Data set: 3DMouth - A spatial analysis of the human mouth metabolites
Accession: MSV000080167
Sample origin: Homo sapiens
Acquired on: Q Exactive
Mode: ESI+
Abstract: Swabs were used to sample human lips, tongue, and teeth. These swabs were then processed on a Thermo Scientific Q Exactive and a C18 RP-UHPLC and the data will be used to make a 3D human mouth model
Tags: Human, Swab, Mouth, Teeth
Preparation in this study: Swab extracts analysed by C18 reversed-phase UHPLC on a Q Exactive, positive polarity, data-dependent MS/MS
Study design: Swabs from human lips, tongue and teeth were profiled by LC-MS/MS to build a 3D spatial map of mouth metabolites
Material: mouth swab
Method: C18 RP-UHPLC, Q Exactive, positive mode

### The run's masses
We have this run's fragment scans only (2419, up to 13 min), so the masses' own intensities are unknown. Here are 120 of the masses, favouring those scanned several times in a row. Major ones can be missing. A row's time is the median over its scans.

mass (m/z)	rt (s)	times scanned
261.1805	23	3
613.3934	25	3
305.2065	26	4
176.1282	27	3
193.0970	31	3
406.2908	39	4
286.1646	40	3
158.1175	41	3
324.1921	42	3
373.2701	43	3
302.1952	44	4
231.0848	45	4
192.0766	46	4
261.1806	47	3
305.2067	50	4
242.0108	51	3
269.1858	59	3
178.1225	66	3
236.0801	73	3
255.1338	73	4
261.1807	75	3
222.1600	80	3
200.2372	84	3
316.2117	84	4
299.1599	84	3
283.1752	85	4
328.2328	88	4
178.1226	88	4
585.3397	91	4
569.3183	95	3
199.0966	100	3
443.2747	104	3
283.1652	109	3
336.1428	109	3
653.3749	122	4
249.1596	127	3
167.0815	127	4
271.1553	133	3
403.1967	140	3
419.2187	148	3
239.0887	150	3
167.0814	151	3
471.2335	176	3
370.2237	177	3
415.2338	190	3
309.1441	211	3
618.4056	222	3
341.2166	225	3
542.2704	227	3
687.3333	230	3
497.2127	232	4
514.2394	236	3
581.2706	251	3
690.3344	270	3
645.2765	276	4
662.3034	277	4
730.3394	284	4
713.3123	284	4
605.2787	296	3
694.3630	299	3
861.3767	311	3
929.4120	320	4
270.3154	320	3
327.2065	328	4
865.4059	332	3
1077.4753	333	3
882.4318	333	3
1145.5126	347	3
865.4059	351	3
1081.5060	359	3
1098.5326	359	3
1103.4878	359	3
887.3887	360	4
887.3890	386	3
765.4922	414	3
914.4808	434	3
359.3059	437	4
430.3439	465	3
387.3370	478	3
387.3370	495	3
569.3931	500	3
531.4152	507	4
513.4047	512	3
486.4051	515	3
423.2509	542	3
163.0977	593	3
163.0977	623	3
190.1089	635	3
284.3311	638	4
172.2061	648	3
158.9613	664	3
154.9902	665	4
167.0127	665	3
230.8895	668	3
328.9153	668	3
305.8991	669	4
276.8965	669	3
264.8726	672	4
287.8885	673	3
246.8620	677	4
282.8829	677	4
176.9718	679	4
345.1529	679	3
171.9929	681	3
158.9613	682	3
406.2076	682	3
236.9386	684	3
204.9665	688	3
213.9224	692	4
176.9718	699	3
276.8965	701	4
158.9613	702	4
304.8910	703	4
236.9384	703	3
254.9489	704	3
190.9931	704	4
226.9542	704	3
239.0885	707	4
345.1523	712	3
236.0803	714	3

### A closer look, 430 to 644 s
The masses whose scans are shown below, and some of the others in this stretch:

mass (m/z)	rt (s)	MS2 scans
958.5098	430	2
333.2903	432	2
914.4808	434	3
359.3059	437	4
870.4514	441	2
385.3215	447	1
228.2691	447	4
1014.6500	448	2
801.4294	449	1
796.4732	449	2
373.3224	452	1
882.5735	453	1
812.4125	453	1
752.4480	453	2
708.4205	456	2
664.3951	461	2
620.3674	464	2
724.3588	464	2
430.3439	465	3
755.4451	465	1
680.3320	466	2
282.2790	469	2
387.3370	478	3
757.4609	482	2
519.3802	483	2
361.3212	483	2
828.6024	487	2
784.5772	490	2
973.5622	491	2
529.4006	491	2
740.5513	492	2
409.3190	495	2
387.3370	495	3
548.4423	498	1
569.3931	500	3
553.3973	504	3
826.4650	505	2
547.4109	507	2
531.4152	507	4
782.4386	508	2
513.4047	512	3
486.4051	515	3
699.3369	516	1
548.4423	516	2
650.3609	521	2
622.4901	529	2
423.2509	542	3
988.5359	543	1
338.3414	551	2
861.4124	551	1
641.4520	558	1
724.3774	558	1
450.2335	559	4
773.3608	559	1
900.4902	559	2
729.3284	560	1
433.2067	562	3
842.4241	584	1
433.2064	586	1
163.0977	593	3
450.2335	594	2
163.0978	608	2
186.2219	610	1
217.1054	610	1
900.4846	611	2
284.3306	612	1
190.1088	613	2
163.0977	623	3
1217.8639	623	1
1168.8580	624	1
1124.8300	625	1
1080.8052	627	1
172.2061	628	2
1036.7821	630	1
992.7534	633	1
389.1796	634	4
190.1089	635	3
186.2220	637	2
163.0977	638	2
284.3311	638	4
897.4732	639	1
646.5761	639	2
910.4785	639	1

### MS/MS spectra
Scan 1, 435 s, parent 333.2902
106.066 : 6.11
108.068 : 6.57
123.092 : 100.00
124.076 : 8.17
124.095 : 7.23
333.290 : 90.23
Ion C21H37N2O+, likely [M+H]+ of C21H36N2O; structure open. Class: Benzene and substituted derivatives.
Annotated peaks: 333.290 C21H37N2O+ precursor | 124.076 C7H10NO+ | 123.092 C7H11N2+ | 106.066 C7H8N+
Structure candidates for C21H36N2O [M+H]+, most likely first: 0.15 N-(3-amino-4-methylphenyl)tetradecanamide, CCCCCCCCCCCCCC(=O)Nc1ccc(C)c(N)c1 | 0.03 CCCCCCCCCCCCCC(=O)Nc1cc(N)ccc1C (in silico) | 0.82 none of these

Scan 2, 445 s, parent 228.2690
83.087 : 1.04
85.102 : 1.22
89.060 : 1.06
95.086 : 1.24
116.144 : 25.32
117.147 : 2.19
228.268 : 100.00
Ion formula C15H34N+; adduct and structure open. Class: Organonitrogen compounds.
Annotated peaks: 228.268 C15H34N+ precursor | 116.144 C7H18N+ | 85.102 C6H13+ | 83.087 C6H11+

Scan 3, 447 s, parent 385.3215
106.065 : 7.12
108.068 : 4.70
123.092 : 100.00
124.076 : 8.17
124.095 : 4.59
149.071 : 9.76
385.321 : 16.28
Ion C25H41N2O+, likely [M+H]+ of C25H40N2O; structure open.
Annotated peaks: 385.321 C25H41N2O+ precursor | 149.071 C8H9N2O+ | 124.076 C7H10NO+ | 123.092 C7H11N2+ | 106.065 C7H8N+

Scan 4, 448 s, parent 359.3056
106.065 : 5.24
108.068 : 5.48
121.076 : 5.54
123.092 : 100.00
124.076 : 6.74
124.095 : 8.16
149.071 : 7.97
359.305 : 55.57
Ion C23H39N2O+, likely [M+H]+ of C23H38N2O; structure open. Class: Benzene and substituted derivatives.
Annotated peaks: 359.305 C23H39N2O+ precursor | 149.071 C8H9N2O+ | 124.076 C7H10NO+ | 123.092 C7H11N2+ | 121.076 C7H9N2+ | 106.065 C7H8N+

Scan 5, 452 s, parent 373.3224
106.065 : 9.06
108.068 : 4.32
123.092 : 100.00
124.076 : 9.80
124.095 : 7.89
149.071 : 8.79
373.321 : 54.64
Ion C24H41N2O+, likely [M+H]+ of C24H40N2O; structure open. Class: Benzene and substituted derivatives.
Annotated peaks: 373.321 C24H41N2O+ precursor | 149.071 C8H9N2O+ | 124.076 C7H10NO+ | 123.092 C7H11N2+ | 106.065 C7H8N+

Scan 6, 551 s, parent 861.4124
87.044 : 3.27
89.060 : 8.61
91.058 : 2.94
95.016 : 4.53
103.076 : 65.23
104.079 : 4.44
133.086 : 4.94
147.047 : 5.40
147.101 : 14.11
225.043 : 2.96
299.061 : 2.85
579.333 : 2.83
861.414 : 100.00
Fragments with one fitting formula: 89.060 C4H9O2+, 87.044 C4H7O2+.

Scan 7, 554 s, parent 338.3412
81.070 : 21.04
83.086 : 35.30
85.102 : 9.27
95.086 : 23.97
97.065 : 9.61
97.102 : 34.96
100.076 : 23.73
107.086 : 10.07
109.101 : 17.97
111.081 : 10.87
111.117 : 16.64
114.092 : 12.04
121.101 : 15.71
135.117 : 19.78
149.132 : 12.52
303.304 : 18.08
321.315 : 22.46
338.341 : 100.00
Ion C22H44NO+, likely [M+H]+ of C22H43NO; structure open. Class: Fatty Acyls.
Annotated peaks: 338.341 C22H44NO+ precursor | 321.315 C22H41O+ loss of NH3 | 303.304 C22H39+ loss of H2O + NH3 | 149.132 C11H17+ | 135.117 C10H15+ | 121.101 C9H13+ | 114.092 C6H12NO+ | 111.117 C8H15+ | 111.081 C7H11O+ | 109.101 C8H13+ | 107.086 C8H11+ | 100.076 C5H10NO+ | 97.102 C7H13+ | 97.065 C6H9O+ | 95.086 C7H11+ | 85.102 C6H13+ | 83.086 C6H11+ | 81.070 C6H9+

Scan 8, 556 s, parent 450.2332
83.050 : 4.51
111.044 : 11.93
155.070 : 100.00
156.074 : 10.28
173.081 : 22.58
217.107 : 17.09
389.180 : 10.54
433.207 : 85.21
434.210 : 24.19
Likely 1,4,7,14,17,20-hexaoxacyclohexacosane-8,13,21,26-tetrone, O=C1CCCCC(=O)OCCOCCOC(=O)CCCCC(=O)OCCOCCO1 (C20H32O10, [M+NH4]+). Class: Carboxylic acids and derivatives.
Annotated peaks: 433.207 C20H33O10+ loss of NH3 | 389.180 C18H29O9+ loss of C2H7NO | 217.107 C10H17O5+ | 111.044 C6H7O2+ | 83.050 C5H7O+
Structure candidates for C20H32O10 [M+NH4]+, most likely first: 0.74 1,4,7,14,17,20-hexaoxacyclohexacosane-8,13,21,26-tetrone, O=C1CCCCC(=O)OCCOCCOC(=O)CCCCC(=O)OCCOCCO1 | 0.26 none of these

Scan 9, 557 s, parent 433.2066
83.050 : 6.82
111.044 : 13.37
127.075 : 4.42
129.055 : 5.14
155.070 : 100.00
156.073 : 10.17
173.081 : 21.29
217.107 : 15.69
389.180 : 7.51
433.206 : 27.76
Tentatively 1,4,7,14,17,20-hexaoxacyclohexacosane-8,13,21,26-tetrone, O=C1CCCCC(=O)OCCOCCOC(=O)CCCCC(=O)OCCOCCO1 (C20H32O10, [M+H]+). Class: Carboxylic acids and derivatives.
Annotated peaks: 433.206 C20H33O10+ precursor | 389.180 C18H29O9+ loss of C2H4O | 217.107 C10H17O5+ | 129.055 C6H9O3+ | 127.075 C7H11O2+ | 111.044 C6H7O2+ | 83.050 C5H7O+
Structure candidates for C20H32O10 [M+H]+, most likely first: 0.67 1,4,7,14,17,20-hexaoxacyclohexacosane-8,13,21,26-tetrone, O=C1CCCCC(=O)OCCOCCOC(=O)CCCCC(=O)OCCOCCO1 | 0.33 none of these

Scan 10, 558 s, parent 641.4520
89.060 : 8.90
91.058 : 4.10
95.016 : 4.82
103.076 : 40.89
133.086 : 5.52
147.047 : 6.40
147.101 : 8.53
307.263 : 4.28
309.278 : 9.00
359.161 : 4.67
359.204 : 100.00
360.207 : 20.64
Tentative composition C34H66NaO9+.
Annotated peaks: 147.101 C7H15O3+ | 103.076 C5H11O2+

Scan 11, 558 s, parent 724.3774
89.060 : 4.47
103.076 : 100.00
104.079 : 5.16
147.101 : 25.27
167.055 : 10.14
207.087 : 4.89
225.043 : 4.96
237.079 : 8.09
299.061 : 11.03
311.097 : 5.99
Candidate ion formulas, none certain: C30H62NO16S+, score 0.17.

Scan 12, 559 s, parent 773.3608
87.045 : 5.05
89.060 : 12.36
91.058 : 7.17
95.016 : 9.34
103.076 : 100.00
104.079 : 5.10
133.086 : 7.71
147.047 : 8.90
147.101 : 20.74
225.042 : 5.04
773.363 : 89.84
Fragments with one fitting formula: 89.060 C4H9O2+, 87.045 C4H7O2+.

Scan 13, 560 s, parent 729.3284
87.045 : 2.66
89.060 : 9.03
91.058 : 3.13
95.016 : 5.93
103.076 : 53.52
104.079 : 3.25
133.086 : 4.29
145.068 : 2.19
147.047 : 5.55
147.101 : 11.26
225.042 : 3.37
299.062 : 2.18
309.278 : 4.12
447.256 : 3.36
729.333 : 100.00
Fragments with one fitting formula: 89.060 C4H9O2+. Often a marker: 89.060 (polyethylene glycol unit); isomers are possible.

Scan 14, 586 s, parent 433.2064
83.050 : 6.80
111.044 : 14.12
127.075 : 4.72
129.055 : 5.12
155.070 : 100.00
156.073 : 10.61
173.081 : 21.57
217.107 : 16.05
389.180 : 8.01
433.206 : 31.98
Tentatively 1,4,7,14,17,20-hexaoxacyclohexacosane-8,13,21,26-tetrone, O=C1CCCCC(=O)OCCOCCOC(=O)CCCCC(=O)OCCOCCO1 (C20H32O10, [M+H]+). Class: Carboxylic acids and derivatives.
Annotated peaks: 433.206 C20H33O10+ precursor | 389.180 C18H29O9+ loss of C2H4O | 217.107 C10H17O5+ | 129.055 C6H9O3+ | 127.075 C7H11O2+ | 111.044 C6H7O2+ | 83.050 C5H7O+
Structure candidates for C20H32O10 [M+H]+, most likely first: 0.67 1,4,7,14,17,20-hexaoxacyclohexacosane-8,13,21,26-tetrone, O=C1CCCCC(=O)OCCOCCOC(=O)CCCCC(=O)OCCOCCO1 | 0.33 none of these

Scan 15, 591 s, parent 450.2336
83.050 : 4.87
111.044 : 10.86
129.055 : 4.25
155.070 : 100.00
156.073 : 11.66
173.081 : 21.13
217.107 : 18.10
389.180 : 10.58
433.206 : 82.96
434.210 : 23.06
Likely 1,4,7,14,17,20-hexaoxacyclohexacosane-8,13,21,26-tetrone, O=C1CCCCC(=O)OCCOCCOC(=O)CCCCC(=O)OCCOCCO1 (C20H32O10, [M+NH4]+). Class: Carboxylic acids and derivatives.
Annotated peaks: 433.206 C20H33O10+ loss of NH3 | 389.180 C18H29O9+ loss of C2H7NO | 217.107 C10H17O5+ | 129.055 C6H9O3+ | 111.044 C6H7O2+ | 83.050 C5H7O+
Structure candidates for C20H32O10 [M+NH4]+, most likely first: 0.74 1,4,7,14,17,20-hexaoxacyclohexacosane-8,13,21,26-tetrone, O=C1CCCCC(=O)OCCOCCOC(=O)CCCCC(=O)OCCOCCO1 | 0.26 none of these

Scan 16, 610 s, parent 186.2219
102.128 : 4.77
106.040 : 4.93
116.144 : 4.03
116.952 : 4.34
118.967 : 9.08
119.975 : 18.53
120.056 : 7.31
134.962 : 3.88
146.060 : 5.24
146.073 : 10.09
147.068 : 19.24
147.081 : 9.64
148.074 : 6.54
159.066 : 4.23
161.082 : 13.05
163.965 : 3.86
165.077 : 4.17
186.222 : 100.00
Tentative composition C12H28N+. May be an in-source fragment.

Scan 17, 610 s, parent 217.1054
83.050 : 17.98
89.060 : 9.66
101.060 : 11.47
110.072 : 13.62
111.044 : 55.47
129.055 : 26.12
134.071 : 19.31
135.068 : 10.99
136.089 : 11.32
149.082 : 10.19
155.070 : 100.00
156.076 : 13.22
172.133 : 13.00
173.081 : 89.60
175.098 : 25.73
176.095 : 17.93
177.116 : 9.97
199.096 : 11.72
Tentatively Lactone G (AA-DEG), O=C1CCCCC(=O)OCCOCCO1 (C10H16O5, [M+H]+).
Annotated peaks: 199.096 C10H15O4+ loss of H2O | 175.098 C8H15O4+ loss of C2H2O | 149.082 C6H13O4+ loss of C4H4O | 129.055 C6H9O3+ loss of C4H8O2 | 111.044 C6H7O2+ | 101.060 C5H9O2+ | 89.060 C4H9O2+ | 83.050 C5H7O+
Structure candidates for C10H16O5 [M+H]+, most likely first: 0.59 Lactone G (AA-DEG), O=C1CCCCC(=O)OCCOCCO1 | 0.41 none of these

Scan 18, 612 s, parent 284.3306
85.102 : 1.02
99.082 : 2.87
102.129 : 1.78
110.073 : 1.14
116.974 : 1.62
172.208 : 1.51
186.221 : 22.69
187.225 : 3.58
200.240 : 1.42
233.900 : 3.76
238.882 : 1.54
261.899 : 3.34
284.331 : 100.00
Tentative composition C19H42N+. This scan alone may not settle the call.
Annotated peaks: 284.331 C19H42N+ precursor | 200.240 C13H30N+ loss of C6H12 | 186.221 C12H28N+ loss of C7H14 | 172.208 C11H26N+ | 102.129 C6H16N+ | 85.102 C6H13+

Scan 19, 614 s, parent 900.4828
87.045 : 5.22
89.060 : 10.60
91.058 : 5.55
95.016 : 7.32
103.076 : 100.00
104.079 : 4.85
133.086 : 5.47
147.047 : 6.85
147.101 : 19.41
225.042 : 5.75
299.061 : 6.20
Fragments with one fitting formula: 89.060 C4H9O2+, 87.045 C4H7O2+.

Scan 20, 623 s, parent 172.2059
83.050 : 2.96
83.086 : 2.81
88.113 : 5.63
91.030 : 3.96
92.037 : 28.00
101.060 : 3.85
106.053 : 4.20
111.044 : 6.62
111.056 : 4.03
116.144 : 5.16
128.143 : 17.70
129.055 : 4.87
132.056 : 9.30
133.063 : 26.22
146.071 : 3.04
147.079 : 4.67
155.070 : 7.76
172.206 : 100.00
Tentative composition C11H26N+. The call may need more than this one scan.

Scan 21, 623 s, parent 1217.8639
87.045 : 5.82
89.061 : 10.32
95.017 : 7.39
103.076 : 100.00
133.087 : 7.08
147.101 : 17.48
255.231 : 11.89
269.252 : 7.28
Fragments with one fitting formula: 89.061 C4H9O2+, 87.045 C4H7O2+.

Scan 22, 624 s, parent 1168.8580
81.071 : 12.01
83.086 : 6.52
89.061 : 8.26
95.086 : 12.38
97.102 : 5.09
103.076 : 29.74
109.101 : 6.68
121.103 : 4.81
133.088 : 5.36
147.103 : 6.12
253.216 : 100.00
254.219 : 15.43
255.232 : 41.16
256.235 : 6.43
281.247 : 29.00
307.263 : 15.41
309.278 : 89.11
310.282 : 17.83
Fragments with one fitting formula: 97.102 C7H13+, 89.061 C4H9O2+, 83.086 C6H11+.

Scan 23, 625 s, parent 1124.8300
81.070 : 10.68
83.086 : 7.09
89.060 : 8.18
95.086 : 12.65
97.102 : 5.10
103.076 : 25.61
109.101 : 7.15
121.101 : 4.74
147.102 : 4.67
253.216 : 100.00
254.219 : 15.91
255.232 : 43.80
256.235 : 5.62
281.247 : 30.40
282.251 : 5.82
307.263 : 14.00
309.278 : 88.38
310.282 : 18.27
Fragments with one fitting formula: 97.102 C7H13+, 89.060 C4H9O2+, 83.086 C6H11+.

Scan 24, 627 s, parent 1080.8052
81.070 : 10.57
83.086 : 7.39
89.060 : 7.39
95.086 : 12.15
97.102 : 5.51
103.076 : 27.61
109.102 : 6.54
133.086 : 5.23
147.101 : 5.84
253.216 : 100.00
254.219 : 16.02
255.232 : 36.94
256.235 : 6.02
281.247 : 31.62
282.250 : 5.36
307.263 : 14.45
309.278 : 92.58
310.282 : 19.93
Fragments with one fitting formula: 97.102 C7H13+, 89.060 C4H9O2+, 83.086 C6H11+.

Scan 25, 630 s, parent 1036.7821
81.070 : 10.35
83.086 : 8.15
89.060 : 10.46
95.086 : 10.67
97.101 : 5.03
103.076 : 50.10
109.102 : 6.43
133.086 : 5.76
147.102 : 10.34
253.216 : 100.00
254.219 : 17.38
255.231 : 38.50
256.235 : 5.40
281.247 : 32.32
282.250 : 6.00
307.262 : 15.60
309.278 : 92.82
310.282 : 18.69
Fragments with one fitting formula: 97.101 C7H13+, 89.060 C4H9O2+, 83.086 C6H11+.

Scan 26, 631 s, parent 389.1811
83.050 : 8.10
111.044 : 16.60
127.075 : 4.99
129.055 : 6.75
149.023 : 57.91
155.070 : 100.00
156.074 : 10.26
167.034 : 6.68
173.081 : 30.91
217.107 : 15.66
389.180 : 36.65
Tentatively 1,4,7,14,17-pentaoxacyclotricosane-8,13,18,23-tetrone, O=C1CCCCC(=O)OCCOC(=O)CCCCC(=O)OCCOCCO1 (C18H28O9, [M+H]+).
Annotated peaks: 389.180 C18H29O9+ precursor | 217.107 C10H17O5+ | 167.034 C8H7O4+ | 149.023 C8H5O3+ | 129.055 C6H9O3+ | 127.075 C7H11O2+ | 111.044 C6H7O2+ | 83.050 C5H7O+
Structure candidates for C18H28O9 [M+H]+, most likely first: 0.65 1,4,7,14,17-pentaoxacyclotricosane-8,13,18,23-tetrone, O=C1CCCCC(=O)OCCOC(=O)CCCCC(=O)OCCOCCO1 | 0.35 none of these

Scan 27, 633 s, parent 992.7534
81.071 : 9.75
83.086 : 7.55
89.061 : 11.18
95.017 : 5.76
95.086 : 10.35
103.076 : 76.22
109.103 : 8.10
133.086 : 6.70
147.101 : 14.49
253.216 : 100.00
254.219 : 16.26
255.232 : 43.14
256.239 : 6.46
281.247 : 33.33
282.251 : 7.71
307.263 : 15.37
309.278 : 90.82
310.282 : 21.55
Fragments with one fitting formula: 109.103 C8H13+, 89.061 C4H9O2+, 83.086 C6H11+, 81.071 C6H9+.

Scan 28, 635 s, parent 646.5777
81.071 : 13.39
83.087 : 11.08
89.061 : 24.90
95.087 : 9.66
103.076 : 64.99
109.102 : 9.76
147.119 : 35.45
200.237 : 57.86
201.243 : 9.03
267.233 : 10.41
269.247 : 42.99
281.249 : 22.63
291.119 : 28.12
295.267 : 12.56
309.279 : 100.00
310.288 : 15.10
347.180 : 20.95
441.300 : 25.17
Tentative composition C41H76NO4+. This scan alone may not settle the call.
Annotated peaks: 309.279 C20H37O2+ | 295.267 C19H35O2+ | 281.249 C18H33O2+ | 269.247 C17H33O2+ | 267.233 C17H31O2+ | 200.237 C13H30N+ | 147.119 C11H15+ | 109.102 C8H13+ | 103.076 C5H11O2+ | 95.087 C7H11+ | 83.087 C6H11+ | 81.071 C6H9+

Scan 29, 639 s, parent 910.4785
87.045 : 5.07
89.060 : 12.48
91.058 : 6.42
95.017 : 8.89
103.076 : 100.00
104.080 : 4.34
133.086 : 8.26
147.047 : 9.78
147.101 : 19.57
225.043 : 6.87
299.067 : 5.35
Fragments with one fitting formula: 89.060 C4H9O2+, 87.045 C4H7O2+.

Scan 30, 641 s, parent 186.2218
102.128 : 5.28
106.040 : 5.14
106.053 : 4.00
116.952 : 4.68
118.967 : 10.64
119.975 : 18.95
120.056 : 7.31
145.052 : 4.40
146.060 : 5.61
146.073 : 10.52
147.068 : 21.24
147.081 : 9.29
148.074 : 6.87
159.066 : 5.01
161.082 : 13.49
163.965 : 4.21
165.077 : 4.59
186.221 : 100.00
Tentative composition C12H28N+. May be an in-source fragment.

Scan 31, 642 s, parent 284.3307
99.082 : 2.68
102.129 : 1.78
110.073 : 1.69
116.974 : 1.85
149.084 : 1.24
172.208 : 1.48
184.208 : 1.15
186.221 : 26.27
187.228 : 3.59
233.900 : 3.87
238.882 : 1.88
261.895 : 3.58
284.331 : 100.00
Tentative composition C19H42N+. This scan alone may not settle the call.
Annotated peaks: 284.331 C19H42N+ precursor | 186.221 C12H28N+ loss of C7H14 | 184.208 C12H26N+ | 172.208 C11H26N+ | 102.129 C6H16N+

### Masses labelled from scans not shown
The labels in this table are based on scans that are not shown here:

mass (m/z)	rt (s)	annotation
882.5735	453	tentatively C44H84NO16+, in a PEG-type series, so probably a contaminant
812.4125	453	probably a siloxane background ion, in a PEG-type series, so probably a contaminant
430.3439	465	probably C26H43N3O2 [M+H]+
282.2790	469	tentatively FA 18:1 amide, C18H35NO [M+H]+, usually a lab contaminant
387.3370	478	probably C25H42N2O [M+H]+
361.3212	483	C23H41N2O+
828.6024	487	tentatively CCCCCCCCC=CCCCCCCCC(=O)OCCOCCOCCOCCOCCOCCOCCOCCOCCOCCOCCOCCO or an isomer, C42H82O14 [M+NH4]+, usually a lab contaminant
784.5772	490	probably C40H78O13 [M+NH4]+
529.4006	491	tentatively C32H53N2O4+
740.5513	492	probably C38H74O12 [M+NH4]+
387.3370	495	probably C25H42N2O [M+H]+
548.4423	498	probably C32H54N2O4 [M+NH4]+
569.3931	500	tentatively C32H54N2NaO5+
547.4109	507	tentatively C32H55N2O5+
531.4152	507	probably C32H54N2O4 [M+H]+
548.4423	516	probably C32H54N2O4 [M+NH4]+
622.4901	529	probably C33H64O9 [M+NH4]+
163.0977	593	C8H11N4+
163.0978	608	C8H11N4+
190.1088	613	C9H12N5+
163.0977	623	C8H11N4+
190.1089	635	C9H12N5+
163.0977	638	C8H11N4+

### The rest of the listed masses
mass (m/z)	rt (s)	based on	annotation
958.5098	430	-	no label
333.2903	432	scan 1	probably C21H36N2O [M+H]+
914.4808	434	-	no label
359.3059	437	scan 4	probably C23H38N2O [M+H]+
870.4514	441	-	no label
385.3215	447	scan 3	probably C25H40N2O [M+H]+
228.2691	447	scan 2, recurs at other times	C15H34N+ (perhaps background, or a peak's tail)
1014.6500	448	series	probably a PEG-type polymer or detergent, one of a series with steps of C2H4O
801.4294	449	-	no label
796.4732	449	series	probably a PEG-type polymer or detergent, one of a series with steps of C2H4O
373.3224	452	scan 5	probably C24H40N2O [M+H]+
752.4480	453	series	probably a PEG-type polymer or detergent, one of a series with steps of C2H4O
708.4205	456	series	probably a PEG-type polymer or detergent, one of a series with steps of C2H4O
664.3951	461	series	probably a PEG-type polymer or detergent, one of a series with steps of C2H4O
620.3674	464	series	probably a PEG-type polymer or detergent, one of a series with steps of C2H4O
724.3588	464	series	probably a PEG-type polymer or detergent, one of a series with steps of C2H4O
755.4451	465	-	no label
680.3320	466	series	probably a PEG-type polymer or detergent, one of a series with steps of C2H4O
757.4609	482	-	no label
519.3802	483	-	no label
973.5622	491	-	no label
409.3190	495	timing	probably [M+Na]+ of the molecule that gives 387.3370 (C25H42N2O)
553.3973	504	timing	probably [M+Na]+ of the molecule that gives 531.4152 (C32H54N2O4)
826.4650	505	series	probably a PEG-type polymer or detergent, one of a series with steps of C2H4O
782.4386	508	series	probably a PEG-type polymer or detergent, one of a series with steps of C2H4O
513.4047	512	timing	probably [M+H-H2O]+ of the molecule that gives 531.4152 (C32H54N2O4)
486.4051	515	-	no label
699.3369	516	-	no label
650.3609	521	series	probably a PEG-type polymer or detergent, one of a series with steps of C2H4O
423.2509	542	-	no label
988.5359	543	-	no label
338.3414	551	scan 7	probably C22H43NO [M+H]+
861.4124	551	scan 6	no label
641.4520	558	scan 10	tentatively C34H66NaO9+
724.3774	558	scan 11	no label
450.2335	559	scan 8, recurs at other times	likely 1,4,7,14,17,20-hexaoxacyclohexacosane-8,13,21,26-tetrone, C20H32O10 [M+NH4]+, usually a lab contaminant (perhaps background, or a peak's tail)
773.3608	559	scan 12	no label
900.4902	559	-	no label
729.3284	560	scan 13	no label
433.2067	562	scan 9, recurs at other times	tentatively 1,4,7,14,17,20-hexaoxacyclohexacosane-8,13,21,26-tetrone, C20H32O10 [M+H]+, usually a lab contaminant (perhaps background, or a peak's tail)
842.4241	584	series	probably a PEG-type polymer or detergent, one of a series with steps of C2H4O
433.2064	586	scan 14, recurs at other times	tentatively 1,4,7,14,17,20-hexaoxacyclohexacosane-8,13,21,26-tetrone, C20H32O10 [M+H]+, usually a lab contaminant (perhaps background, or a peak's tail)
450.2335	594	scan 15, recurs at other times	likely 1,4,7,14,17,20-hexaoxacyclohexacosane-8,13,21,26-tetrone, C20H32O10 [M+NH4]+, usually a lab contaminant (perhaps background, or a peak's tail)
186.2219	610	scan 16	tentatively C12H28N+
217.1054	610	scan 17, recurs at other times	tentatively Lactone G (AA-DEG), C10H16O5 [M+H]+, usually a lab contaminant (perhaps background, or a peak's tail)
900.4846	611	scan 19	no label
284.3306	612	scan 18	tentatively C19H42N+
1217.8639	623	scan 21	no label
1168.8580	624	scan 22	no label
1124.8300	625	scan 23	no label
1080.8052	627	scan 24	no label
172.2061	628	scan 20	tentatively C11H26N+
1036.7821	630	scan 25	no label
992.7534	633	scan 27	no label
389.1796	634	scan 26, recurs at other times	tentatively 1,4,7,14,17-pentaoxacyclotricosane-8,13,18,23-tetrone, C18H28O9 [M+H]+, usually a lab contaminant (perhaps background, or a peak's tail)
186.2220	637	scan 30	tentatively C12H28N+
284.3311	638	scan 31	tentatively C19H42N+
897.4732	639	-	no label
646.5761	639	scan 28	tentatively C41H76NO4+
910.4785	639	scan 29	no label

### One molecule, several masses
- At 495 s, 2 masses probably come from one molecule, C25H42N2O: 387.3370 [M+H]+ and 409.3190 [M+Na]+.
- At 507 s, 3 masses probably come from one molecule, C32H54N2O4: 531.4152 [M+H]+, 553.3973 [M+Na]+ and 513.4047 [M+H-H2O]+.